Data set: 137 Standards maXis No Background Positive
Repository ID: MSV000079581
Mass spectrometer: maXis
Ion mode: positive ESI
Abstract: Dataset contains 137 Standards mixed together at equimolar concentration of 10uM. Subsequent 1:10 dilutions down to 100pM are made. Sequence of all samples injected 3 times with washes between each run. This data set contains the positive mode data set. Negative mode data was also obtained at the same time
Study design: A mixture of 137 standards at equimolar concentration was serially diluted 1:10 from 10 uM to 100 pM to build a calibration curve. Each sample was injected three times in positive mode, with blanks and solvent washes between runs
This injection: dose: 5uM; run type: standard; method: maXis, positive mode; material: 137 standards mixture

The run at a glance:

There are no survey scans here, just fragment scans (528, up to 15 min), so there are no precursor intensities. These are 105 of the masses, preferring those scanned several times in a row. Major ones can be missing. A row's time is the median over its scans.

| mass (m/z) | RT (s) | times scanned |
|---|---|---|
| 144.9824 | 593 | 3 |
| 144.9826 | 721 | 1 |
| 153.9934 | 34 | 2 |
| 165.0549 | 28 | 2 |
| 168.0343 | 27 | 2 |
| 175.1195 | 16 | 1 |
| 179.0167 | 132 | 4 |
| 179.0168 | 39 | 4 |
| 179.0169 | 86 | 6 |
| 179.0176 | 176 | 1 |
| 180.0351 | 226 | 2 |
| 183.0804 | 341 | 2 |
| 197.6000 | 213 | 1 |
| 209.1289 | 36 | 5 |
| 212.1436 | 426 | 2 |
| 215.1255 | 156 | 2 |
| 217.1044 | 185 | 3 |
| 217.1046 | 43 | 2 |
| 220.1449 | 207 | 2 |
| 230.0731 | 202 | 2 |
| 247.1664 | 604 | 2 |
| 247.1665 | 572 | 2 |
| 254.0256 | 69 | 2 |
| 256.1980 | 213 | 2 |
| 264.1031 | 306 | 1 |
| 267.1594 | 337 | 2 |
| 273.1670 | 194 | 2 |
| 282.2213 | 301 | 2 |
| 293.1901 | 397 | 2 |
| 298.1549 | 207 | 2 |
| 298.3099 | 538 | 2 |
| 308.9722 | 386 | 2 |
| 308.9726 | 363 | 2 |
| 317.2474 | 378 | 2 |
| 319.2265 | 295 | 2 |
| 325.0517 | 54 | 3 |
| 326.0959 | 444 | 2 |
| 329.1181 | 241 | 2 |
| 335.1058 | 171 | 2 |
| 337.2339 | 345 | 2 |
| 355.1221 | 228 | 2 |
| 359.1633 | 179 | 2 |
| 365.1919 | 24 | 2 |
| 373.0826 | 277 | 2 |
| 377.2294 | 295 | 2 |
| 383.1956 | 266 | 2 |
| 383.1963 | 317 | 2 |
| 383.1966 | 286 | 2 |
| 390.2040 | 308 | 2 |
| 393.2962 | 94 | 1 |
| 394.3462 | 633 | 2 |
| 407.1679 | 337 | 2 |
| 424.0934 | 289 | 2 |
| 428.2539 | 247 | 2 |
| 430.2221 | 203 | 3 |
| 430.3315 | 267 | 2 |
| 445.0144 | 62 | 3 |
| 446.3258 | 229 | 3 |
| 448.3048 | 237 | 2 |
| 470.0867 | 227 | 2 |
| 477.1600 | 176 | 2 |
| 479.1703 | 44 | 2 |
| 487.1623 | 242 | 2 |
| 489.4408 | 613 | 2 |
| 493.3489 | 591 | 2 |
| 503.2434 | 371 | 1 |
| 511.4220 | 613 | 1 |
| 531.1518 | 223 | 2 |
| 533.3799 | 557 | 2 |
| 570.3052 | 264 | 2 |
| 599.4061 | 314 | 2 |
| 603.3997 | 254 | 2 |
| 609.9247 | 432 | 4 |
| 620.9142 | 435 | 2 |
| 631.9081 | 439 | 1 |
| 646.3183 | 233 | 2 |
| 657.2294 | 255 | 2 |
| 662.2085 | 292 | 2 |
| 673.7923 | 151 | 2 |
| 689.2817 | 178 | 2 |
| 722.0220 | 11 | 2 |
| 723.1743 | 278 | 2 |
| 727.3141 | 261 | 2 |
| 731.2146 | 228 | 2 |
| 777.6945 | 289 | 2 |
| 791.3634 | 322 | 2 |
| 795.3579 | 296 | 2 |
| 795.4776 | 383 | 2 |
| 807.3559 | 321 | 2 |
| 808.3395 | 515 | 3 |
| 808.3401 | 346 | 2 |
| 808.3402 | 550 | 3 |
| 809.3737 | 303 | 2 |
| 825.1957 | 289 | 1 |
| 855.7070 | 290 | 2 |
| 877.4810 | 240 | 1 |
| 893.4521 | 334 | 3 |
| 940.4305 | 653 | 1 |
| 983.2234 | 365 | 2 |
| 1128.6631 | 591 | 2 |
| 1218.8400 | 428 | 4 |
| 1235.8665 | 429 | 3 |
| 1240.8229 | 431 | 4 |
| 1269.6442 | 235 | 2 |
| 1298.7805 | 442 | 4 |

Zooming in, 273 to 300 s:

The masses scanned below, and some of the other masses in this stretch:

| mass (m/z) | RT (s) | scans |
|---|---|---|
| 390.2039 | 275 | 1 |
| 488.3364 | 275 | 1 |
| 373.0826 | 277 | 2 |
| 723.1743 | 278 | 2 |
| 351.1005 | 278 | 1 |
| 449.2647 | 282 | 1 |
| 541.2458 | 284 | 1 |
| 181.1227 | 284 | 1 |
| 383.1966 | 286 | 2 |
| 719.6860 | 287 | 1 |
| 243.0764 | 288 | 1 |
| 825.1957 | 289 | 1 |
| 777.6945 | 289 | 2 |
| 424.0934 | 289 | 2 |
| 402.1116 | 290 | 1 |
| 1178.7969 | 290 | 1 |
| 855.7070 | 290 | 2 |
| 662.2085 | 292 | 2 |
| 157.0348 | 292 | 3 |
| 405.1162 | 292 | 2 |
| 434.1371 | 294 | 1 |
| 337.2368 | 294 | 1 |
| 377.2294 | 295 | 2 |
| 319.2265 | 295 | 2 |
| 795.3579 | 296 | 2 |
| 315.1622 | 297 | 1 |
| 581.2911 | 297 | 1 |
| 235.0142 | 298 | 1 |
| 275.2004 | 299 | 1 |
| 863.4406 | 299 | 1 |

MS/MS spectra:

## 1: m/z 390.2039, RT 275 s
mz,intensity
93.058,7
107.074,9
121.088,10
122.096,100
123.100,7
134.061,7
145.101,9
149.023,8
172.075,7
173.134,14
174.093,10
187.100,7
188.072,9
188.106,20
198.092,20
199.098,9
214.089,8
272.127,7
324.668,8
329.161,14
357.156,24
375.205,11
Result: Low-mass fragments fit 145.101 C11H13+, 122.096 C8H12N+. No confident formula. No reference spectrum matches.

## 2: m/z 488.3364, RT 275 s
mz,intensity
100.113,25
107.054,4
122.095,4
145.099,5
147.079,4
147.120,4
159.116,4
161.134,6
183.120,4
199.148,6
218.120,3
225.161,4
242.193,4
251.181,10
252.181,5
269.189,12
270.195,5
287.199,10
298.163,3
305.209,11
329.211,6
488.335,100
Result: Tentative composition C29H46NO5+. This scan alone may not settle the call.

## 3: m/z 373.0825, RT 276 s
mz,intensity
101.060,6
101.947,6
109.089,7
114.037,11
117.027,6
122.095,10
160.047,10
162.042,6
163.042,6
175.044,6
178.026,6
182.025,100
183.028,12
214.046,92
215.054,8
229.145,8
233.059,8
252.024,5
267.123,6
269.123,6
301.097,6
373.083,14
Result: Likely penicillin v, CC1(C)SC2C(NC(=O)COc3ccccc3)C(=O)N2C1C(=O)O or a close isomer (C16H18N2O5S, [M+Na]+). (p = 0.80).
Peak formulas, by exact mass: 373.083: C16H18N2NaO5S+ (precursor); 301.097: C14H18N2NaO2S+; 214.046: C10H9NNaO3+; 182.025: C6H9NNaO2S+; 163.042: C6H11O3S+; 114.037: C5H8NS+; 101.060: C5H9O2+

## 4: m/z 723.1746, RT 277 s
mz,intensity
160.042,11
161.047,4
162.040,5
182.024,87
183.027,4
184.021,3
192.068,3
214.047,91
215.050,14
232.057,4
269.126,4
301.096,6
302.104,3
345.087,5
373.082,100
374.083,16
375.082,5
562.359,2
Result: Elutes with scan 3, and the two masses fit one molecule, C16H18N2O5S, as [M+Na]+ there and [2M+Na]+ here. [2M+Na]+ of C16H18N2O5S; a weak lead is penicillin v, CC1(C)SC2C(NC(=O)COc3ccccc3)C(=O)N2C1C(=O)O or something close to it. This ion alone may not settle the call. (p = 0.60).
Peak formulas, by exact mass: 182.024: C6H9NNaO2S+; 160.042: C6H10NO2S+

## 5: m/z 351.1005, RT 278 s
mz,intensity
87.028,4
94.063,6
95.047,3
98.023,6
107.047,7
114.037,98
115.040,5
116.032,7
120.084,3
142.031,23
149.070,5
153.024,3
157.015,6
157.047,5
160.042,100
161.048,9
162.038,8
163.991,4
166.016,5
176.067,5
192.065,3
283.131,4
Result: Appears at about the same time as scan 3, and together they fit one molecule, C16H18N2O5S, as [M+Na]+ there and [M+H]+ here. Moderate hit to penicillin v, CC1(C)SC2C(NC(=O)COc3ccccc3)C(=O)N2C1C(=O)O; C16H18N2O5S as [M+H]+. The formula is firmer than the structure.
Peak formulas, by exact mass: 192.065: C10H10NO3+; 160.042: C6H10NO2S+; 142.031: C6H8NOS+; 114.037: C5H8NS+; 98.023: C4H4NO2+

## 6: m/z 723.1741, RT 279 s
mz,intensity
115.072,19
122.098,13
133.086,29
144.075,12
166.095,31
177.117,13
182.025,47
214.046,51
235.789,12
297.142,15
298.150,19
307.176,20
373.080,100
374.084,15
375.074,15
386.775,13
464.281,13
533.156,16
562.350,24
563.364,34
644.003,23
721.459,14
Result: Elutes with scan 3, and together they fit one molecule, C16H18N2O5S, as [M+Na]+ there and [2M+Na]+ here. Likely penicillin v, CC1(C)SC2C(NC(=O)COc3ccccc3)C(=O)N2C1C(=O)O or a close isomer (C16H18N2O5S, [2M+Na]+). This ion alone may not settle the call. (p = 0.72).
Peak formulas, by exact mass: 182.025: C6H9NNaO2S+; 177.117: C6H17N4S+; 166.095: C6H13N3NaO+; 144.075: C5H10N3O2+; 133.086: C6H13O3+

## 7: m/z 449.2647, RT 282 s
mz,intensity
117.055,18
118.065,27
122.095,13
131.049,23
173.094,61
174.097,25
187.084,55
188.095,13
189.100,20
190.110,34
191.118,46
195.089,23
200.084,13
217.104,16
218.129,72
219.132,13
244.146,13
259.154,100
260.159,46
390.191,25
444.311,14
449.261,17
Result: Losses from the precursor: C3H9N to 390.191. Low-mass fragments fit 122.095 C8H12N+, 118.065 C8H8N+. No confident formula. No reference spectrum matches.

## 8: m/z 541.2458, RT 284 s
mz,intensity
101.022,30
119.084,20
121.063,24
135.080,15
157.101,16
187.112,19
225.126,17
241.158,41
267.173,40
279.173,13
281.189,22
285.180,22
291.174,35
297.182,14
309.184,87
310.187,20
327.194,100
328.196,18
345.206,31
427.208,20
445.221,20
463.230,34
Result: Low-mass fragments fit 157.101 C12H13+, 135.080 C9H11O+, 101.022 C4H5O3+. No confident formula. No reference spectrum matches.

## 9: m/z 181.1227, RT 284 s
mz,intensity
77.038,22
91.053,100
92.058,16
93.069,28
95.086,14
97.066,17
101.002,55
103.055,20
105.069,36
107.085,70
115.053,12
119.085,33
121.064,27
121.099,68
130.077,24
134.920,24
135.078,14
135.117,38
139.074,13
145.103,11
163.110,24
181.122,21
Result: C11H17O2+; most likely C11H16O2 as [M+H]+. No structure assigned. (p = 0.94).
Peak formulas, by exact mass: 181.122: C11H17O2+ (precursor); 135.117: C10H15+; 130.077: C10H10+•; 121.064: C8H9O+; 119.085: C9H11+; 107.085: C8H11+; 105.069: C8H9+; 103.055: C8H7+; 95.086: C7H11+; 93.069: C7H9+; 91.053: C7H7+; 77.038: C6H5+
Ranked candidates for C11H16O2 [M+H]+: Dihydroactinidiolide, CC1(C)CCCC2(C)OC(=O)C=C12 13%; something else 87%

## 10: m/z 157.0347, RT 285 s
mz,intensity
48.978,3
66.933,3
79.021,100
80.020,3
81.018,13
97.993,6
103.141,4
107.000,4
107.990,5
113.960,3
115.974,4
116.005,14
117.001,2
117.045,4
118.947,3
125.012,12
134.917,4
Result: Composition C4H13O2S2+; not identified further. This scan alone may not settle the call. (p = 0.91).
Peak formulas, by exact mass: 79.021: C2H7OS+

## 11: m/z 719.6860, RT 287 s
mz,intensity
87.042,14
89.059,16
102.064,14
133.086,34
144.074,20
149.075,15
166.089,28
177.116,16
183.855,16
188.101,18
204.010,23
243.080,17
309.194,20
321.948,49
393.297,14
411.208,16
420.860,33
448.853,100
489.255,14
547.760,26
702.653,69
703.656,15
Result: Low-mass fragments fit 133.086 C6H13O3+. Often a marker: 133.086 (polyethylene glycol unit); isomers are possible. No confident formula. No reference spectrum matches.

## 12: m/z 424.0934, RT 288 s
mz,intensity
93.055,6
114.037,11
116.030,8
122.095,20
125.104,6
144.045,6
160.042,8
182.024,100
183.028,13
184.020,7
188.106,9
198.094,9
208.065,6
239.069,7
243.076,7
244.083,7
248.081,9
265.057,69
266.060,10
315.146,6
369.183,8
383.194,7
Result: oxacillin, Cc1onc(-c2ccccc2)c1C(=O)NC1C(=O)N2C1SC(C)(C)C2C(=O)O or a close isomer (C19H19N3O5S, [M+Na]+). (p = 1.00). Likely class: Carboxylic acids and derivatives.
Peak formulas, by exact mass: 265.057: C13H10N2NaO3+; 244.083: C14H11N3Na+; 188.106: C12H14NO+; 182.024: C6H9NNaO2S+; 160.042: C6H10NO2S+; 114.037: C5H8NS+; 93.055: C3H9O3+

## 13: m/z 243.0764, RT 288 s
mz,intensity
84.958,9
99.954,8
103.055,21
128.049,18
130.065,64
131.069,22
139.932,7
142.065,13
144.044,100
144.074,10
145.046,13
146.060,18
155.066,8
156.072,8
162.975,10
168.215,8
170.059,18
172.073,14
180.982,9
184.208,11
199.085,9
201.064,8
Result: C13H11N2O3+; most likely C13H10N2O3 as [M+H]+. No structure assigned. (p = 0.78).
Peak formulas, by exact mass: 170.059: C11H8NO+; 146.060: C9H8NO+; 144.044: C9H6NO+; 142.065: C10H8N+; 130.065: C9H8N+; 128.049: C9H6N+

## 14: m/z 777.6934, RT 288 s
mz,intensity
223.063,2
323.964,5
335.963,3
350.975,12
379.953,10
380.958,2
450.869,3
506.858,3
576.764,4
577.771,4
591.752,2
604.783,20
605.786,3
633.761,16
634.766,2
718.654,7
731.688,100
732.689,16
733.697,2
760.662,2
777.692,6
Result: Composition C47H94NaO6+; not identified further. (p = 0.92).
Peak formulas, by exact mass: 777.692: C47H94NaO6+ (precursor); 731.688: C46H92NaO4+

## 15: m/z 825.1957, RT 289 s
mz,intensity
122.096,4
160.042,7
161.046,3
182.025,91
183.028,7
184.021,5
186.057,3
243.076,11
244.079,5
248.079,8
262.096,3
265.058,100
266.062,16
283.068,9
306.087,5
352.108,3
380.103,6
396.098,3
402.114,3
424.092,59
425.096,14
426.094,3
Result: Elutes with scan 12, and the two masses fit one molecule, C19H19N3O5S, as [M+Na]+ there and [2M+Na]+ here. Likely oxacillin, Cc1onc(-c2ccccc2)c1C(=O)NC1C(=O)N2C1SC(C)(C)C2C(=O)O or a close isomer (C19H19N3O5S, [2M+Na]+). This ion alone may not settle the call. (p = 0.78).
Peak formulas, by exact mass: 182.025: C6H9NNaO2S+; 160.042: C6H10NO2S+; 122.096: C8H12N+

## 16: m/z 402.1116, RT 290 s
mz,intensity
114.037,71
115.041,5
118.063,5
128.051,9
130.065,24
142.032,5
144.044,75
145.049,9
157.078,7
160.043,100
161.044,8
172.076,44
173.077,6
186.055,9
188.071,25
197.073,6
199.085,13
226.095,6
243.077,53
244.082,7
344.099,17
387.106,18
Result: Comes out with scan 12, and the two masses fit one molecule, C19H19N3O5S, as [M+Na]+ there and [M+H]+ here. Formula C19H19N3O5S, ion [M+H]+. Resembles oxacillin (Cc1onc(-c2ccccc2)c1C(=O)NC1C(=O)N2C1SC(C)(C)C2C(=O)O) but not peak for peak; possibly an isomer.
Peak formulas, by exact mass: 243.077: C13H11N2O3+; 199.085: C12H11N2O+; 188.071: C11H10NO2+; 172.076: C11H10NO+; 160.043: C6H10NO2S+; 144.044: C9H6NO+; 142.032: C6H8NOS+; 130.065: C9H8N+; 114.037: C5H8NS+

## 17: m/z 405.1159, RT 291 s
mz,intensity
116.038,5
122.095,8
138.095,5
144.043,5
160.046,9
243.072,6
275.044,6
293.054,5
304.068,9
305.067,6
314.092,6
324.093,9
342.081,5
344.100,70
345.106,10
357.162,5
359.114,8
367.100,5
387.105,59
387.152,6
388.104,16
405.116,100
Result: Tentative: Tosufloxacin (C19H15F3N4O3, [M+H]+), NC1CCN(c2nc3c(cc2F)c(=O)c(C(=O)O)cn3-c2ccc(F)cc2F)C1, or a close isomer.
Peak formulas, by exact mass: 405.116: C19H16F3N4O3+ (precursor); 387.105: C19H14F3N4O2+; 344.100: C18H13F3N3O+; 314.092: C16H13FN3O3+; 293.054: C14H8F3N2O2+

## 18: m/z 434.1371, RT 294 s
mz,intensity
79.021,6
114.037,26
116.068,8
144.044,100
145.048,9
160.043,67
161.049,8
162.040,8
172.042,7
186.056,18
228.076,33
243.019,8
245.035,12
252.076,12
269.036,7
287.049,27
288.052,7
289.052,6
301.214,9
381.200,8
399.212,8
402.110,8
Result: [M+H]+ of C20H23N3O6S; a weak lead is COC(=O)C(NC(=O)c1c(-c2ccccc2)noc1C)C1NC(C(=O)O)C(C)(C)S1 or something close to it. (p = 0.51).
Peak formulas, by exact mass: 402.110: C19H20N3O5S+; 287.049: C14H11N2O3S+; 269.036: C14H9N2O2S+; 252.076: C14H10N3O2+; 245.035: C9H11NO5S+•; 228.076: C12H10N3O2+; 172.042: C7H10NO2S+; 160.043: C6H10NO2S+; 144.044: C9H6NO+; 114.037: C5H8NS+; 79.021: C2H7OS+
Ranked candidates for C20H23N3O6S [M+H]+: COC(=O)C(NC(=O)c1c(-c2ccccc2)noc1C)C1NC(C(=O)O)C(C)(C)S1 43%; something else 57%

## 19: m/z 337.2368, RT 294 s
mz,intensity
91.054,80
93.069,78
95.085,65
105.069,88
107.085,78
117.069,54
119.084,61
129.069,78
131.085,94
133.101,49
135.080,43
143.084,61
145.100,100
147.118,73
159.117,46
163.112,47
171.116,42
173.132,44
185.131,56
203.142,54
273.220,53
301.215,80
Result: Composition C20H33O4+; not identified further. (p = 1.00).
Peak formulas, by exact mass: 301.215: C20H29O2+; 273.220: C19H29O+; 203.142: C14H19O+; 185.131: C14H17+; 173.132: C13H17+; 171.116: C13H15+; 163.112: C11H15O+; 159.117: C12H15+; 145.100: C11H13+; 143.084: C11H11+; 135.080: C9H11O+; 133.101: C10H13+; 131.085: C10H11+; 119.084: C9H11+; 117.069: C9H9+; 107.085: C8H11+; 105.069: C8H9+; 95.085: C7H11+; 93.069: C7H9+; 91.054: C7H7+

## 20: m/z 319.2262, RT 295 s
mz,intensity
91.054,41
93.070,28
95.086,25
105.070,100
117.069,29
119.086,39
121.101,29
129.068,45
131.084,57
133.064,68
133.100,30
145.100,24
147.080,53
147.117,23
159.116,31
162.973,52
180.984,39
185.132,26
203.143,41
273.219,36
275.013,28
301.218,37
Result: Composition C20H31O3+; not identified further. (p = 1.00).
Peak formulas, by exact mass: 273.219: C19H29O+; 203.143: C14H19O+; 185.132: C14H17+; 159.116: C12H15+; 147.117: C11H15+; 147.080: C10H11O+; 145.100: C11H13+; 133.064: C9H9O+; 121.101: C9H13+; 119.086: C9H11+; 117.069: C9H9+; 105.070: C8H9+; 95.086: C7H11+; 93.070: C7H9+; 91.054: C7H7+

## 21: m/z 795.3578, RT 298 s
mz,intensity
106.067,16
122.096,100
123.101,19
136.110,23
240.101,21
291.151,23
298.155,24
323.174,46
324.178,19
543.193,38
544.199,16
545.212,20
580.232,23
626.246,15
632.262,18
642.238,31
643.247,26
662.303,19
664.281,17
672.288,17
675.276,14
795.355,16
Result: Tentative composition C44H51N4O10+. This scan alone may not settle the call. (p = 0.73).
Peak formulas, by exact mass: 795.355: C44H51N4O10+ (precursor); 672.288: C37H42N3O9+; 632.262: C39H38NO7+; 626.246: C35H36N3O8+; 580.232: C35H34NO7+; 545.212: C27H33N2O10+; 544.199: C34H28N2O5+•; 543.193: C34H27N2O5+; 323.174: C20H23N2O2+; 298.155: C17H20N3O2+; 240.101: C15H14NO2+; 122.096: C8H12N+

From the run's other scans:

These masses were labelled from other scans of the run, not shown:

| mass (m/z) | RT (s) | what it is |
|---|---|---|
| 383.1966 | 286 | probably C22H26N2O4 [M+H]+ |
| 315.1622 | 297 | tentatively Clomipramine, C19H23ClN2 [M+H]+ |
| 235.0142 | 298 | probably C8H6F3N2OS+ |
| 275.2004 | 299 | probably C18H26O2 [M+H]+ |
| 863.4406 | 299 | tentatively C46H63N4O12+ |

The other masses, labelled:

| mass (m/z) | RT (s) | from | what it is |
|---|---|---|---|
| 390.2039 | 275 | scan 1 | unknown |
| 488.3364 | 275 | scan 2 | tentatively C29H46NO5+ |
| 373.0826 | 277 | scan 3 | likely penicillin v or an isomer, C16H18N2O5S [M+Na]+ |
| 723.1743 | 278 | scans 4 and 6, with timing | probably [2M+Na]+ of the molecule that gives 373.0826 (likely penicillin v or an isomer) |
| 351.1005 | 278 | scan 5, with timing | probably [M+H]+ of the molecule that gives 373.0826 (likely penicillin v or an isomer) |
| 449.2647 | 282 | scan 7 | unknown |
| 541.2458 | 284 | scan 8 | unknown |
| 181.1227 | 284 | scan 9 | probably C11H16O2 [M+H]+ |
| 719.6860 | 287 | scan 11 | unknown |
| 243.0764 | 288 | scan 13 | probably C13H10N2O3 [M+H]+ |
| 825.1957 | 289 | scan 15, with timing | probably [2M+Na]+ of the molecule that gives 424.0934 (oxacillin or an isomer) |
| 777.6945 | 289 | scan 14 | C47H94NaO6+ |
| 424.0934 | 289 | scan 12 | oxacillin or an isomer, C19H19N3O5S [M+Na]+ |
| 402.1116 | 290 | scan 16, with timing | probably [M+H]+ of the molecule that gives 424.0934 (oxacillin or an isomer) |
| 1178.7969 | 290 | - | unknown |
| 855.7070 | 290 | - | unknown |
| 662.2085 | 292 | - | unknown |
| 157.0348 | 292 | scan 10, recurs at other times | probably C4H13O2S2+ (perhaps background, or a peak's tail) |
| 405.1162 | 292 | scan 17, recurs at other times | tentatively Tosufloxacin or an isomer, C19H15F3N4O3 [M+H]+ (perhaps background, or a peak's tail) |
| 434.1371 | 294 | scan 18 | tentatively COC(=O)C(NC(=O)c1c(-c2ccccc2)noc1C)C1NC(C(=O)O)C(C)(C)S1 or an isomer, C20H23N3O6S [M+H]+ |
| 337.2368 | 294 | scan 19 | C20H33O4+ |
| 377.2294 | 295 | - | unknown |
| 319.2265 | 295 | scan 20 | C20H31O3+ |
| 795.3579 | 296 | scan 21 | tentatively C44H51N4O10+ |
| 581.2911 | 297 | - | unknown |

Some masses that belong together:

- At 277 s, 3 masses probably come from one molecule, likely penicillin v or an isomer (C16H18N2O5S): 373.0826 [M+Na]+, 351.1005 [M+H]+ and 723.1743 [2M+Na]+.
- At 289 s, 3 masses probably come from one molecule, oxacillin or an isomer (C19H19N3O5S): 424.0934 [M+Na]+, 402.1116 [M+H]+ and 825.1957 [2M+Na]+.